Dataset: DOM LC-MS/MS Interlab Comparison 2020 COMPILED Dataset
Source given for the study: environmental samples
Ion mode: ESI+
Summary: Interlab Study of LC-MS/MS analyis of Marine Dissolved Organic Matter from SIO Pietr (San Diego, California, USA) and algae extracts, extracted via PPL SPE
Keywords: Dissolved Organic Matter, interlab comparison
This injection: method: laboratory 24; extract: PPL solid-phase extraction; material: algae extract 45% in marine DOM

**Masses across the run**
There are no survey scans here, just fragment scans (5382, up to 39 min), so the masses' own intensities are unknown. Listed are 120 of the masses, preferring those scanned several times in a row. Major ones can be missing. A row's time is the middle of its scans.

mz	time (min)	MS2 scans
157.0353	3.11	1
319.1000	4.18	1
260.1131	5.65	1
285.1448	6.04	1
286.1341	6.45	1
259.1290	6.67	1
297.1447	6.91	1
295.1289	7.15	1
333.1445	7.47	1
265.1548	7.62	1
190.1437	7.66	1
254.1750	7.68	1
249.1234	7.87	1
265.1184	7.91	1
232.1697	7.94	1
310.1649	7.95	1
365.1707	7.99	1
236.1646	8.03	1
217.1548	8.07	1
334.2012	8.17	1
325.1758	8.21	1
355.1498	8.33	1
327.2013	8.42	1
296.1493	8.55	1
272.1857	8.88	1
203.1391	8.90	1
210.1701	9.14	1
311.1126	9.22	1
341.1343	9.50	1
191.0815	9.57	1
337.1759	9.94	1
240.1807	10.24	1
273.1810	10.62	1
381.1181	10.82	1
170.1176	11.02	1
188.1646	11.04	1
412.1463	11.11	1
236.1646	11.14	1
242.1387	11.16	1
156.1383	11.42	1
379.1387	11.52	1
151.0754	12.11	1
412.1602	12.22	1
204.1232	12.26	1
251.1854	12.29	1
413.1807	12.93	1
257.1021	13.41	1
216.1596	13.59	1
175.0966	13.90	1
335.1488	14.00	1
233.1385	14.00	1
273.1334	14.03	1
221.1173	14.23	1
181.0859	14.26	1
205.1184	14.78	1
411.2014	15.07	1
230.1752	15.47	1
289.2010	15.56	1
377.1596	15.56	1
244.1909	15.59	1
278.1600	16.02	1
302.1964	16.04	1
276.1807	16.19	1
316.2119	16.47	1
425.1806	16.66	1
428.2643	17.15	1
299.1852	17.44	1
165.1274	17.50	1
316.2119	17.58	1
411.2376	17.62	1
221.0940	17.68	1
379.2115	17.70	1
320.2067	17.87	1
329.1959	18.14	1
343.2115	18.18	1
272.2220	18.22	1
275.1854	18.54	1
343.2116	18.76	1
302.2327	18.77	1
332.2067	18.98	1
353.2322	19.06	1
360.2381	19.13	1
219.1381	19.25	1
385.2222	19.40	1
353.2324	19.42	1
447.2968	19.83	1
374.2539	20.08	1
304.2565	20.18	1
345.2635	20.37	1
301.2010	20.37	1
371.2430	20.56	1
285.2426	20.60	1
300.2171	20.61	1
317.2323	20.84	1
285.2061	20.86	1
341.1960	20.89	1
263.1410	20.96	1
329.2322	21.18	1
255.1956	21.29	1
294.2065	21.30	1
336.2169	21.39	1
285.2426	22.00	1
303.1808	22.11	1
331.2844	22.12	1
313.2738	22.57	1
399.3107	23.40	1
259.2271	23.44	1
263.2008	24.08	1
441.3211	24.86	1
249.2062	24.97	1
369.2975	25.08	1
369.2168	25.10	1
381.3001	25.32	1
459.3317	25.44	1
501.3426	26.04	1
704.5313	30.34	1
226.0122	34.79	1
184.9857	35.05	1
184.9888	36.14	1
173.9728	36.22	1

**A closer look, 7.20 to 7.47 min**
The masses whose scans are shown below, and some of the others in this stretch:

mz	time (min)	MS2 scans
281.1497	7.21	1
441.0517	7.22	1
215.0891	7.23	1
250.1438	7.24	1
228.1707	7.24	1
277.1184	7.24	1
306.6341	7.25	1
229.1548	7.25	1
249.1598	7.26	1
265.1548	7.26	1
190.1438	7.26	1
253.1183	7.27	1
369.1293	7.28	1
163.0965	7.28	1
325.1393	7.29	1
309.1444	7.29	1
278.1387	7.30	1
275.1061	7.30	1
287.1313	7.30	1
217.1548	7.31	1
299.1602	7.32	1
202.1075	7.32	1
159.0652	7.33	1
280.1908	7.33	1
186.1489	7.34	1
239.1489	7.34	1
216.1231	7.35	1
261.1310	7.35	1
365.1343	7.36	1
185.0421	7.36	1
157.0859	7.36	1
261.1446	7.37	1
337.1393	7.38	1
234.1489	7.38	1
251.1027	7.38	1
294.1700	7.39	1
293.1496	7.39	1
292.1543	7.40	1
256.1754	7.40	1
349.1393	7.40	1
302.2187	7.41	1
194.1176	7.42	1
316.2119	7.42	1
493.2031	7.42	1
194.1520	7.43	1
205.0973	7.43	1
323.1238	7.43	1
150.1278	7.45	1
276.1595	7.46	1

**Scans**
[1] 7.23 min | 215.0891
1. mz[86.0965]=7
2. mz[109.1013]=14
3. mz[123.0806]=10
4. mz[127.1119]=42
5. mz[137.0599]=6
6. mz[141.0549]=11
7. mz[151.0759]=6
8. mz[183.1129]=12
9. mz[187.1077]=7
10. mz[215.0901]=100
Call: Small ions: 141.0549 C7H9O3+. No confident formula. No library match.

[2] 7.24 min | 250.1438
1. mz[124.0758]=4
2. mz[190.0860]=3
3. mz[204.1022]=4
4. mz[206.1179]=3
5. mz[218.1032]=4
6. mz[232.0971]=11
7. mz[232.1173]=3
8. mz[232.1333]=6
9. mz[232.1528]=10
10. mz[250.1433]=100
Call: Composition C14H20NO3+; not identified further.

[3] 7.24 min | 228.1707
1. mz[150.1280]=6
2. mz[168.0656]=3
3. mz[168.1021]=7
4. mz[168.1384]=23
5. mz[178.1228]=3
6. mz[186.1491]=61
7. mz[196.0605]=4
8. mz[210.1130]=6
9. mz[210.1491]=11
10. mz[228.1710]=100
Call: Best ion formula, uncertain: C11H22N3O2+. Confidence 0.80.
Peaks: 228.1710 = precursor | 186.1491 = C10H20NO2+ loss of CH2N2 | 168.1384 = C10H18NO+ loss of CH4N2O | 168.1021 = C9H14NO2+ loss of C2H8N2 | 150.1280 = C10H16N+ loss of CH6N2O2

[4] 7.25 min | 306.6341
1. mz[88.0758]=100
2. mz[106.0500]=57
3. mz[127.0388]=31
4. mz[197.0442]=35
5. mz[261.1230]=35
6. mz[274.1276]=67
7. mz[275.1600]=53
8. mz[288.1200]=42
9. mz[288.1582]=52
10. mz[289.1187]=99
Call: Small ions: 106.0500 C3H8NO3+, 88.0758 C4H10NO+. No confident formula. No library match.

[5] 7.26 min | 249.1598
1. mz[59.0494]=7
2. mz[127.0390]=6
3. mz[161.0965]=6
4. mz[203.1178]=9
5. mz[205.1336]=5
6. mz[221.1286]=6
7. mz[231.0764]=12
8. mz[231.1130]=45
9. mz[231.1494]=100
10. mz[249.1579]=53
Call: Best ion formula, uncertain: C14H21N2O2+. This spectrum alone may not be enough to confirm it. Confidence 0.83.
Peaks: 249.1579 = precursor | 231.1494 = C14H19N2O+ loss of H2O | 221.1286 = C12H17N2O2+ loss of C2H4 | 205.1336 = C12H17N2O+ loss of C2H4O | 203.1178 = C12H15N2O+ loss of C2H6O | 161.0965 = C11H13O+ loss of C3H8N2O | 59.0494 = C3H7O+

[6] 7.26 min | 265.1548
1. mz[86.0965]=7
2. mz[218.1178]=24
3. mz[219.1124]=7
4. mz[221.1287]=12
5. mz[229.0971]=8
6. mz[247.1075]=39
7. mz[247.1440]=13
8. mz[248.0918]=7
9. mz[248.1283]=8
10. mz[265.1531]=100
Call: Losses from the precursor: NH3 to 248.1283, H2O to 247.1440, C2H6O to 219.1124. Small ions: 86.0965 C5H12N+. No confident formula. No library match.

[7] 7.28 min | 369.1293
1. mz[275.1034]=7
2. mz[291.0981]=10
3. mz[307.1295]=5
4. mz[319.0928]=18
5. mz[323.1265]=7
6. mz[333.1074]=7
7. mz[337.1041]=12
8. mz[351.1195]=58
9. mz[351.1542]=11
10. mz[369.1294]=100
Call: Ion C16H21N2O8+, likely [M+H]+ of C16H20N2O8; structure open. Confidence 0.82.
Peaks: 369.1294 = precursor | 351.1195 = C16H19N2O7+ loss of H2O | 337.1041 = C15H17N2O7+ loss of CH4O | 319.0928 = C15H15N2O6+ | 307.1295 = C15H19N2O5+ loss of CH2O3 | 291.0981 = C14H15N2O5+ loss of C2H6O3 | 275.1034 = C14H15N2O4+ loss of C2H6O4

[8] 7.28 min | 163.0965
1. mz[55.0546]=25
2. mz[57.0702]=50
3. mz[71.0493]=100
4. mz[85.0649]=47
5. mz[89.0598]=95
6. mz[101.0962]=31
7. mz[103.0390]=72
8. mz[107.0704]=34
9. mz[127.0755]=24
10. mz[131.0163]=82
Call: Ion C7H15O4+, likely [M+H]+ of C7H14O4; structure open. Confidence 0.97.
Peaks: 127.0755 = C7H11O2+ loss of 2 H2O | 107.0704 = C4H11O3+ loss of C3H4O | 103.0390 = C4H7O3+ loss of C3H8O | 101.0962 = C6H13O+ loss of CH2O3 | 89.0598 = C4H9O2+ loss of C3H6O2 | 85.0649 = C5H9O+ loss of C2H6O3 | 71.0493 = C4H7O+ loss of C3H8O3 | 57.0702 = C4H9+ | 55.0546 = C4H7+

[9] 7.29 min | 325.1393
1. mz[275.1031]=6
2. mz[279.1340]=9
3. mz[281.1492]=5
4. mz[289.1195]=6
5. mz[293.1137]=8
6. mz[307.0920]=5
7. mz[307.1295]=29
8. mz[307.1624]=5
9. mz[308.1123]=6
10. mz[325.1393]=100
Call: Composition C15H21N2O6+; not identified further. Confidence 0.99.
Peaks: 325.1393 = precursor | 308.1123 = C15H18NO6+ loss of NH3 | 307.1295 = C15H19N2O5+ loss of H2O | 293.1137 = C14H17N2O5+ loss of CH4O | 289.1195 = C15H17N2O4+ loss of 2 H2O | 281.1492 = C14H21N2O4+ loss of CO2 | 279.1340 = C14H19N2O4+ loss of CH2O2 | 275.1031 = C14H15N2O4+

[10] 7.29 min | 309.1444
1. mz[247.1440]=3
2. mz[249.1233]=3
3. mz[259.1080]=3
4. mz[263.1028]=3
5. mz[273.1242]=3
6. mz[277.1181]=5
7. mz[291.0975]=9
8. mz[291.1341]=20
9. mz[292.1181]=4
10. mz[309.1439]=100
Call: Composition C15H21N2O5+; not identified further. Confidence 1.00.
Peaks: 309.1439 = precursor | 292.1181 = C15H18NO5+ loss of NH3 | 291.1341 = C15H19N2O4+ loss of H2O | 277.1181 = C14H17N2O4+ loss of CH4O | 273.1242 = C15H17N2O3+ loss of 2 H2O | 263.1028 = C13H15N2O4+ loss of C2H6O | 259.1080 = C14H15N2O3+ | 249.1233 = C13H17N2O3+ loss of C2H4O2 | 247.1440 = C14H19N2O2+ loss of CH2O3

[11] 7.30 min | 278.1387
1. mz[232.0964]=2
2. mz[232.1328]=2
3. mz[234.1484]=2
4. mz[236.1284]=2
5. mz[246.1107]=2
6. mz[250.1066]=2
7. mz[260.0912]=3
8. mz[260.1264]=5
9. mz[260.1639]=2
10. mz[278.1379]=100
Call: Best ion formula, uncertain: C15H20NO4+. Confidence 0.81.
Peaks: 278.1379 = precursor | 236.1284 = C13H18NO3+ loss of C2H2O | 234.1484 = C14H20NO2+ loss of CO2 | 232.1328 = C14H18NO2+ loss of CH2O2 | 232.0964 = C13H14NO3+ loss of C2H6O

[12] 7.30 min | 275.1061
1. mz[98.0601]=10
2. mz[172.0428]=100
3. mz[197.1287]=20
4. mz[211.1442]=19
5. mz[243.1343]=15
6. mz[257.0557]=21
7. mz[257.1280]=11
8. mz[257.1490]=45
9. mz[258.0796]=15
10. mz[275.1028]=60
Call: Losses from the precursor: NH3 to 258.0796. Small ions: 98.0601 C5H8NO+. No confident formula. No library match.

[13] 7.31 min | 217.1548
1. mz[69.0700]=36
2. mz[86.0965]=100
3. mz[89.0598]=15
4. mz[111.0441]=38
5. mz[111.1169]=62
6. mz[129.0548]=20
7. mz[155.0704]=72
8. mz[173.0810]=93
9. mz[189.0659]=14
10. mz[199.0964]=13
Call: Ion C10H21N2O3+, likely [M+H]+ of C10H20N2O3; structure open. Confidence 0.99. Class: Carboxylic acids and derivatives.
Peaks: 129.0548 = C6H9O3+ loss of C4H12N2 | 111.1169 = C8H15+ | 111.0441 = C6H7O2+ | 89.0598 = C4H9O2+ | 86.0965 = C5H12N+ | 69.0700 = C5H9+

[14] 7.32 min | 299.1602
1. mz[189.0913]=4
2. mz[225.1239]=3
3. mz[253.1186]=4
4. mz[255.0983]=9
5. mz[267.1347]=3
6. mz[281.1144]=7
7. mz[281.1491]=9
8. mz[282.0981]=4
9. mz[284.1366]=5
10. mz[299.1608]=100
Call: Ion C14H23N2O5+, likely [M+H]+ of C14H22N2O5; structure open. Confidence 0.81.
Peaks: 299.1608 = precursor | 284.1366 = C13H20N2O5+• | 281.1491 = C14H21N2O4+ loss of H2O | 267.1347 = C13H19N2O4+ loss of CH4O | 255.0983 = C11H15N2O5+ loss of C3H8 | 253.1186 = C12H17N2O4+ loss of C2H6O | 225.1239 = C11H17N2O3+ loss of C3H6O2 | 189.0913 = C12H13O2+

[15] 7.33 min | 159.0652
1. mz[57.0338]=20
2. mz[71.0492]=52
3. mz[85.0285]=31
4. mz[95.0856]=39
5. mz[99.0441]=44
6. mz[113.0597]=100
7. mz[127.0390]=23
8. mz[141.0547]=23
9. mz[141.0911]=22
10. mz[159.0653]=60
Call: Ion C7H11O4+, likely [M+H]+ of C7H10O4; structure open. Confidence 0.88.
Peaks: 159.0653 = precursor | 141.0547 = C7H9O3+ loss of H2O | 127.0390 = C6H7O3+ loss of CH4O | 113.0597 = C6H9O2+ loss of CH2O2 | 99.0441 = C5H7O2+ loss of C2H4O2 | 85.0285 = C4H5O2+ loss of C3H6O2 | 71.0492 = C4H7O+ loss of C3H4O3 | 57.0338 = C3H5O+

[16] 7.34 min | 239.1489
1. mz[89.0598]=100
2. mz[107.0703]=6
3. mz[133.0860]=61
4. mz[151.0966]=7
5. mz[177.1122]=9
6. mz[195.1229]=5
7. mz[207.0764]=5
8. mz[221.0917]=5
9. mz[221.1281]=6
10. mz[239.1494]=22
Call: [M+H]+ of C10H22O6, probably pentaethylene glycol, OCCOCCOCCOCCOCCO. Confidence 0.88. Class: Organooxygen compounds.
Candidates for C10H22O6 [M+H]+, with the chance of each: pentaethylene glycol, OCCOCCOCCOCCOCCO (88%) | other (12%)
Peaks: 239.1494 = precursor | 195.1229 = C8H19O5+ loss of C2H4O | 177.1122 = C8H17O4+ loss of C2H6O2 | 151.0966 = C6H15O4+ loss of C4H8O2 | 133.0860 = C6H13O3+ | 107.0703 = C4H11O3+ | 89.0598 = C4H9O2+

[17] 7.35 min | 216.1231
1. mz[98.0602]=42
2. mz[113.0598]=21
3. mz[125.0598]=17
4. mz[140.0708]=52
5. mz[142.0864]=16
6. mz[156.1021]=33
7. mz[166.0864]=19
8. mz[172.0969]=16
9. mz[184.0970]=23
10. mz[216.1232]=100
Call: Composition C10H18NO4+; not identified further. Confidence 1.00.
Peaks: 216.1232 = precursor | 184.0970 = C9H14NO3+ loss of CH4O | 172.0969 = C8H14NO3+ loss of C2H4O | 166.0864 = C9H12NO2+ | 156.1021 = C8H14NO2+ loss of C2H4O2 | 142.0864 = C7H12NO2+ loss of C3H6O2 | 140.0708 = C7H10NO2+ loss of C3H8O2 | 125.0598 = C7H9O2+ loss of C3H9NO2 | 113.0598 = C6H9O2+ | 98.0602 = C5H8NO+

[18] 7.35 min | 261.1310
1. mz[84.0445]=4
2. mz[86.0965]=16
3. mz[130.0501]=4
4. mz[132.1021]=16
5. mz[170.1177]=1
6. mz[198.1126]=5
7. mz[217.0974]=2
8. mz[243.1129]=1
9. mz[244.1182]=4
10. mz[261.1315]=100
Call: Comes out with scan 16, and together they fit one molecule, C10H22O6, as [M+H]+ there and [M+Na]+ here. From this scan alone: Small ions: 170.1177 C9H16NO2+, 132.1021 C6H14NO2+, 86.0965 C5H12N+, 84.0445 C4H6NO+. No confident formula. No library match.

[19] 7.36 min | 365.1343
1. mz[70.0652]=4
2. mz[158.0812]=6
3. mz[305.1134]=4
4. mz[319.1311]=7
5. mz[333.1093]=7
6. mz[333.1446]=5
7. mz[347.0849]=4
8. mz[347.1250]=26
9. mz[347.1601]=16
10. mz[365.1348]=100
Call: Best ion formula, uncertain: C17H21N2O7+. Confidence 0.80.
Peaks: 365.1348 = precursor | 347.1250 = C17H19N2O6+ loss of H2O | 333.1093 = C16H17N2O6+ loss of CH4O | 305.1134 = C15H17N2O5+ loss of C2H4O2 | 158.0812 = C7H12NO3+ | 70.0652 = C4H8N+

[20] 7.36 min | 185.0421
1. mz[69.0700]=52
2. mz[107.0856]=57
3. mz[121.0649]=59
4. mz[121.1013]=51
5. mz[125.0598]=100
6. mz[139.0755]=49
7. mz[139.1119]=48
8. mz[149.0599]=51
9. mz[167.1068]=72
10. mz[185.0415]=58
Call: No confident formula. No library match.

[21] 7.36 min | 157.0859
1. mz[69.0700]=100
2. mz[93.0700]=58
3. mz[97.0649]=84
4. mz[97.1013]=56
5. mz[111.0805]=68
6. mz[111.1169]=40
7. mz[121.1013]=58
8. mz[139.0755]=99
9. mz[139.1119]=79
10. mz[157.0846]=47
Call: Composition C8H13O3+; not identified further. Confidence 0.99.
Peaks: 157.0846 = precursor | 139.0755 = C8H11O2+ loss of H2O | 111.0805 = C7H11O+ loss of CH2O2 | 97.0649 = C6H9O+ loss of C2H4O2 | 93.0700 = C7H9+ loss of CH2O2 + H2O | 69.0700 = C5H9+ loss of C3H4O3

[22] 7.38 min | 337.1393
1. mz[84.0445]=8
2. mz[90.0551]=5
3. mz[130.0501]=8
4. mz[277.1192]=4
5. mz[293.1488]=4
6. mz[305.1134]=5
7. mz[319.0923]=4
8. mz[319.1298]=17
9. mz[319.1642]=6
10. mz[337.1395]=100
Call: Best ion formula, uncertain: C16H21N2O6+. This scan alone may not settle the call. Confidence 0.83.
Peaks: 337.1395 = precursor | 319.1298 = C16H19N2O5+ loss of H2O | 305.1134 = C15H17N2O5+ loss of CH4O | 277.1192 = C14H17N2O4+ loss of C2H4O2 | 130.0501 = C5H8NO3+ | 90.0551 = C3H8NO2+ | 84.0445 = C4H6NO+

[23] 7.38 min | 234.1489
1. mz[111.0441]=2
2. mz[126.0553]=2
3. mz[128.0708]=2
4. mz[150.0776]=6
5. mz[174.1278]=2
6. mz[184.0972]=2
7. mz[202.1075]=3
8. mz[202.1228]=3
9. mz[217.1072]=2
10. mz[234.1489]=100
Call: Best ion formula, uncertain: C14H20NO2+.

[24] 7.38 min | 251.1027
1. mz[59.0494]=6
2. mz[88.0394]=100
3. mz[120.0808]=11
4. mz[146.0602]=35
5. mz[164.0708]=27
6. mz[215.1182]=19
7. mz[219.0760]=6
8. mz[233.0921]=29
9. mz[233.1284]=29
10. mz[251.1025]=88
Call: Composition C12H15N2O4+; not identified further. Confidence 0.99.
Peaks: 251.1025 = precursor | 233.0921 = C12H13N2O3+ loss of H2O | 219.0760 = C11H11N2O3+ loss of CH4O | 164.0708 = C9H10NO2+ loss of C3H5NO2 | 146.0602 = C9H8NO+ | 120.0808 = C8H10N+ | 88.0394 = C3H6NO2+ | 59.0494 = C3H7O+

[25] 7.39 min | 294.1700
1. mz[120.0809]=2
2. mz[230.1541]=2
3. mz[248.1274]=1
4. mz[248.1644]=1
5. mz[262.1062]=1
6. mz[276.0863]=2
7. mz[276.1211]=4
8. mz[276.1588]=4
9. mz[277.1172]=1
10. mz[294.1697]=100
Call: Composition C16H24NO4+; not identified further. Confidence 1.00.
Peaks: 294.1697 = precursor | 276.1588 = C16H22NO3+ loss of H2O | 248.1644 = C15H22NO2+ loss of CH2O2 | 248.1274 = C14H18NO3+ loss of C2H6O | 230.1541 = C15H20NO+ loss of CH2O2 + H2O | 120.0809 = C8H10N+

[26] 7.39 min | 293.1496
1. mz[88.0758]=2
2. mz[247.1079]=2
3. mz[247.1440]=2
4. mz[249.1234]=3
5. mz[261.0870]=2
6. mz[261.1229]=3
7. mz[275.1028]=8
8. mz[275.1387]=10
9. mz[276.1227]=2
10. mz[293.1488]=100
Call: Composition C15H21N2O4+; not identified further. Confidence 0.97.
Peaks: 293.1488 = precursor | 276.1227 = C15H18NO4+ loss of NH3 | 275.1387 = C15H19N2O3+ loss of H2O | 261.1229 = C14H17N2O3+ loss of CH4O | 249.1234 = C13H17N2O3+ loss of C2H4O | 247.1440 = C14H19N2O2+ loss of CH2O2 | 247.1079 = C13H15N2O3+ loss of C2H6O | 88.0758 = C4H10NO+

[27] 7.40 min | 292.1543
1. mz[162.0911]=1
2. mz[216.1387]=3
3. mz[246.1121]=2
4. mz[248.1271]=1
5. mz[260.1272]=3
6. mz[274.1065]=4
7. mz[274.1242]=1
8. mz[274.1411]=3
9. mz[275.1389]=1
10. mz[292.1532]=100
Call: Best ion formula, uncertain: C16H22NO4+. This scan alone may not settle the call.

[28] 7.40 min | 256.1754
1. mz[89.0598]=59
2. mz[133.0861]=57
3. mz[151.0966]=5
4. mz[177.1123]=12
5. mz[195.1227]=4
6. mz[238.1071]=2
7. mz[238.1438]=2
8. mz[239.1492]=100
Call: Comes out with scan 16, and together they fit one molecule, C10H22O6, as [M+H]+ there and [M+NH4]+ here. [M+NH4]+ of C10H22O6: pentaethylene glycol, OCCOCCOCCOCCOCCO. Confidence 0.91. Class: Organooxygen compounds.
Candidates for C10H22O6 [M+NH4]+, with the chance of each: pentaethylene glycol, OCCOCCOCCOCCOCCO (91%) | other (9%)
Peaks: 239.1492 = C10H23O6+ loss of NH3 | 177.1123 = C8H17O4+ | 151.0966 = C6H15O4+ | 133.0861 = C6H13O3+ | 89.0598 = C4H9O2+

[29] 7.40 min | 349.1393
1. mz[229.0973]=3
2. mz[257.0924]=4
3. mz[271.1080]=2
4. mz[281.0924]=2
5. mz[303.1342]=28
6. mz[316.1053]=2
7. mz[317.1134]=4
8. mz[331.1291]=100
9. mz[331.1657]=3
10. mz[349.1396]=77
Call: Ion C17H21N2O6+, likely [M+H]+ of C17H20N2O6; structure open. Confidence 0.93.
Peaks: 349.1396 = precursor | 331.1291 = C17H19N2O5+ loss of H2O | 303.1342 = C16H19N2O4+ loss of CH2O2

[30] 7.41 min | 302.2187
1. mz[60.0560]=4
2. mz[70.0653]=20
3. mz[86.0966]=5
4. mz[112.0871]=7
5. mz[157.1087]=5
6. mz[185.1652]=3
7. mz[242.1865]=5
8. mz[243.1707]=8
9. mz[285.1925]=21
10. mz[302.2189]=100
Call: Ion C13H28N5O3+, likely [M+H]+ of C13H27N5O3; structure open. Confidence 0.96. Class: Carboxylic acids and derivatives.
Peaks: 302.2189 = precursor | 285.1925 = C13H25N4O3+ loss of NH3 | 243.1707 = C12H23N2O3+ loss of CH5N3 | 242.1865 = C12H24N3O2+ loss of CH4N2O | 185.1652 = C10H21N2O+ | 157.1087 = C6H13N4O+ | 112.0871 = C5H10N3+ | 86.0966 = C5H12N+ | 70.0653 = C4H8N+

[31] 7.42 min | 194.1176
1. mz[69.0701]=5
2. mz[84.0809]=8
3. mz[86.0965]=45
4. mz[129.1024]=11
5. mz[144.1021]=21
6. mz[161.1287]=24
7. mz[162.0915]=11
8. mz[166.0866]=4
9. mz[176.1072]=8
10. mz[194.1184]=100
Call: Losses from the precursor: H2O to 176.1072, CH4O to 162.0915. Small ions: 166.0866 C9H12NO2+, 86.0965 C5H12N+, 84.0809 C5H10N+, 69.0701 C5H9+. No confident formula. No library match.

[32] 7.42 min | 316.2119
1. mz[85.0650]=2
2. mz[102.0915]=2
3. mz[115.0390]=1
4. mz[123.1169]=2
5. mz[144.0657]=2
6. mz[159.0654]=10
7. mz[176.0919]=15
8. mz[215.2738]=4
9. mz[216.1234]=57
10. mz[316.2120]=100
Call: Tentatively COC(=O)CCC(=O)OCCN1C(C)(C)CC(O)CC1(C)C (C16H29NO5, [M+H]+). Confidence 0.65.
Candidates for C16H29NO5 [M+H]+, with the chance of each: COC(=O)CCC(=O)OCCN1C(C)(C)CC(O)CC1(C)C (65%) | C=C(CC(=O)OC)OOCCN1C(C)(C)CC(O)CC1(C)C (6%) | COC(=O)CCC(=O)OCCN1C(C)(C)CCC(O)C1(C)C (3%) | other (26%)
Peaks: 316.2120 = precursor | 216.1234 = C10H18NO4+ | 176.0919 = C7H14NO4+ | 159.0654 = C7H11O4+

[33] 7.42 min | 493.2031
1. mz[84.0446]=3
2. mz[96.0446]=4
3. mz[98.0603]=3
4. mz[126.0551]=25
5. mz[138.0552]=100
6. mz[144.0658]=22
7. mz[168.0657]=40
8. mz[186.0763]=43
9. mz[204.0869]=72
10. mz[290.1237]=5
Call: Ion C20H33N2O12+, likely [M+H]+ of C20H32N2O12; structure open. Confidence 0.93.
Peaks: 290.1237 = C12H20NO7+ | 204.0869 = C8H14NO5+ | 186.0763 = C8H12NO4+ | 168.0657 = C8H10NO3+ | 144.0658 = C6H10NO3+ | 138.0552 = C7H8NO2+ | 126.0551 = C6H8NO2+

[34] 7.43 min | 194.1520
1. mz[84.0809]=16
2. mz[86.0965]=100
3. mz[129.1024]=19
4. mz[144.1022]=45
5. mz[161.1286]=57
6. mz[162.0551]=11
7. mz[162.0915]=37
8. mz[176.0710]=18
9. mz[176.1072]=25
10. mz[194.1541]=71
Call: Ion C12H20NO+, likely [M+H]+ of C12H19NO; structure open.

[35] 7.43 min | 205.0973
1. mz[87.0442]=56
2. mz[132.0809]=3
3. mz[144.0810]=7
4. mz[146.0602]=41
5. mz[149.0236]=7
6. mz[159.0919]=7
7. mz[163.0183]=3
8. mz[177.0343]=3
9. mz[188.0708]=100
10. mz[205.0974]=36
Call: [M+H]+ of C11H12N2O2. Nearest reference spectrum Tryptophan, NC(Cc1c[nH]c2ccccc12)C(=O)O; the fit is partial, so an isomer is as likely. Could also be O=C(O)CNCc1c[nH]c2ccccc12.
Peaks: 205.0974 = precursor | 188.0708 = C11H10NO2+ loss of NH3 | 159.0919 = C10H11N2+ loss of CH2O2 | 146.0602 = C9H8NO+ loss of C2H5NO | 144.0810 = C10H10N+ loss of CH3NO2 | 132.0809 = C9H10N+ loss of C2H3NO2

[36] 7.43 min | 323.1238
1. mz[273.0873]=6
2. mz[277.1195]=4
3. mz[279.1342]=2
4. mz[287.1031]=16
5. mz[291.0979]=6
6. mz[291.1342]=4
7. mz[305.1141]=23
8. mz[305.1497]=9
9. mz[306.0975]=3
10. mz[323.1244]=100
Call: Ion C15H19N2O6+, likely [M+H]+ of C15H18N2O6; structure open. Confidence 0.88.
Peaks: 323.1244 = precursor | 306.0975 = C15H16NO6+ loss of NH3 | 305.1141 = C15H17N2O5+ loss of H2O | 291.0979 = C14H15N2O5+ loss of CH4O | 287.1031 = C15H15N2O4+ loss of 2 H2O | 279.1342 = C14H19N2O4+ loss of CO2 | 277.1195 = C14H17N2O4+ loss of CH2O2 | 273.0873 = C14H13N2O4+

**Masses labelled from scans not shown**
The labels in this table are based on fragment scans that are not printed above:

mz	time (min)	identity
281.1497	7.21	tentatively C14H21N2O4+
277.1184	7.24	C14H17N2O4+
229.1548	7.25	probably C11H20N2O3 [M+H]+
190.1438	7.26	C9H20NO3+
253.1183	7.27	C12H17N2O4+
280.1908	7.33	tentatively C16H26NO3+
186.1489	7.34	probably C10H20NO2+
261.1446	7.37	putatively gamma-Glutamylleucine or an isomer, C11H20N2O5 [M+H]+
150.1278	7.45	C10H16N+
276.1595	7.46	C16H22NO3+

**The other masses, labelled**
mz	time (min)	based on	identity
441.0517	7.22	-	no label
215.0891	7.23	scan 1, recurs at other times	no label (perhaps background, or a peak's tail)
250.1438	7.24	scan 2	probably C14H20NO3+
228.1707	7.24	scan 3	tentatively C11H22N3O2+
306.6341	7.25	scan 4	no label
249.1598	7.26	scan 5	tentatively C14H21N2O2+
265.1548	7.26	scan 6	no label
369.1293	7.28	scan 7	probably C16H20N2O8 [M+H]+
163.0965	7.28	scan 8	probably C7H14O4 [M+H]+
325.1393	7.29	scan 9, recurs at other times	C15H21N2O6+ (perhaps background, or a peak's tail)
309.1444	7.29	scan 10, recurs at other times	C15H21N2O5+ (perhaps background, or a peak's tail)
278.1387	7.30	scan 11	tentatively C15H20NO4+
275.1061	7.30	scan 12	no label
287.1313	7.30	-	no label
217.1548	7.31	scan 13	probably C10H20N2O3 [M+H]+
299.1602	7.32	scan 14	probably C14H22N2O5 [M+H]+
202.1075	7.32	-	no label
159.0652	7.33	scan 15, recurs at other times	probably C7H10O4 [M+H]+ (perhaps background, or a peak's tail)
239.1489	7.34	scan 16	likely pentaethylene glycol, C10H22O6 [M+H]+, usually a lab contaminant
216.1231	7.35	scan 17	C10H18NO4+
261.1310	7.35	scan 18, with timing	probably [M+Na]+ of the molecule that gives 239.1489 (likely pentaethylene glycol), usually a lab contaminant
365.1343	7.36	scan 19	tentatively C17H21N2O7+
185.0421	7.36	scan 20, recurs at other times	no label (perhaps background, or a peak's tail)
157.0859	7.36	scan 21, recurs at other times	C8H13O3+ (perhaps background, or a peak's tail)
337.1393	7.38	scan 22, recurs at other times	tentatively C16H21N2O6+ (perhaps background, or a peak's tail)
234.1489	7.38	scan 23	tentatively C14H20NO2+
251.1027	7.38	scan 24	C12H15N2O4+
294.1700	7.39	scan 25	C16H24NO4+
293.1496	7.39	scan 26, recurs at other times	C15H21N2O4+ (perhaps background, or a peak's tail)
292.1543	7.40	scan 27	tentatively C16H22NO4+
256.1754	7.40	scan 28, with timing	probably [M+NH4]+ of the molecule that gives 239.1489 (likely pentaethylene glycol), usually a lab contaminant
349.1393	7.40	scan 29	probably C17H20N2O6 [M+H]+
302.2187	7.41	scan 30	probably C13H27N5O3 [M+H]+
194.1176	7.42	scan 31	no label
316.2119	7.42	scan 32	tentatively COC(=O)CCC(=O)OCCN1C(C)(C)CC(O)CC1(C)C, C16H29NO5 [M+H]+, usually a lab contaminant
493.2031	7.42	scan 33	probably C20H32N2O12 [M+H]+
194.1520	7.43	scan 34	probably C12H19NO [M+H]+
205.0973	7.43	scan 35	tentatively Tryptophan or an isomer, C11H12N2O2 [M+H]+
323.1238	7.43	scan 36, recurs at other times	probably C15H18N2O6 [M+H]+ (perhaps background, or a peak's tail)

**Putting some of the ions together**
- At 7.34 min, 3 masses probably come from one molecule, likely pentaethylene glycol (C10H22O6), usually a lab contaminant: 239.1489 [M+H]+, 261.1310 [M+Na]+ and 256.1754 [M+NH4]+.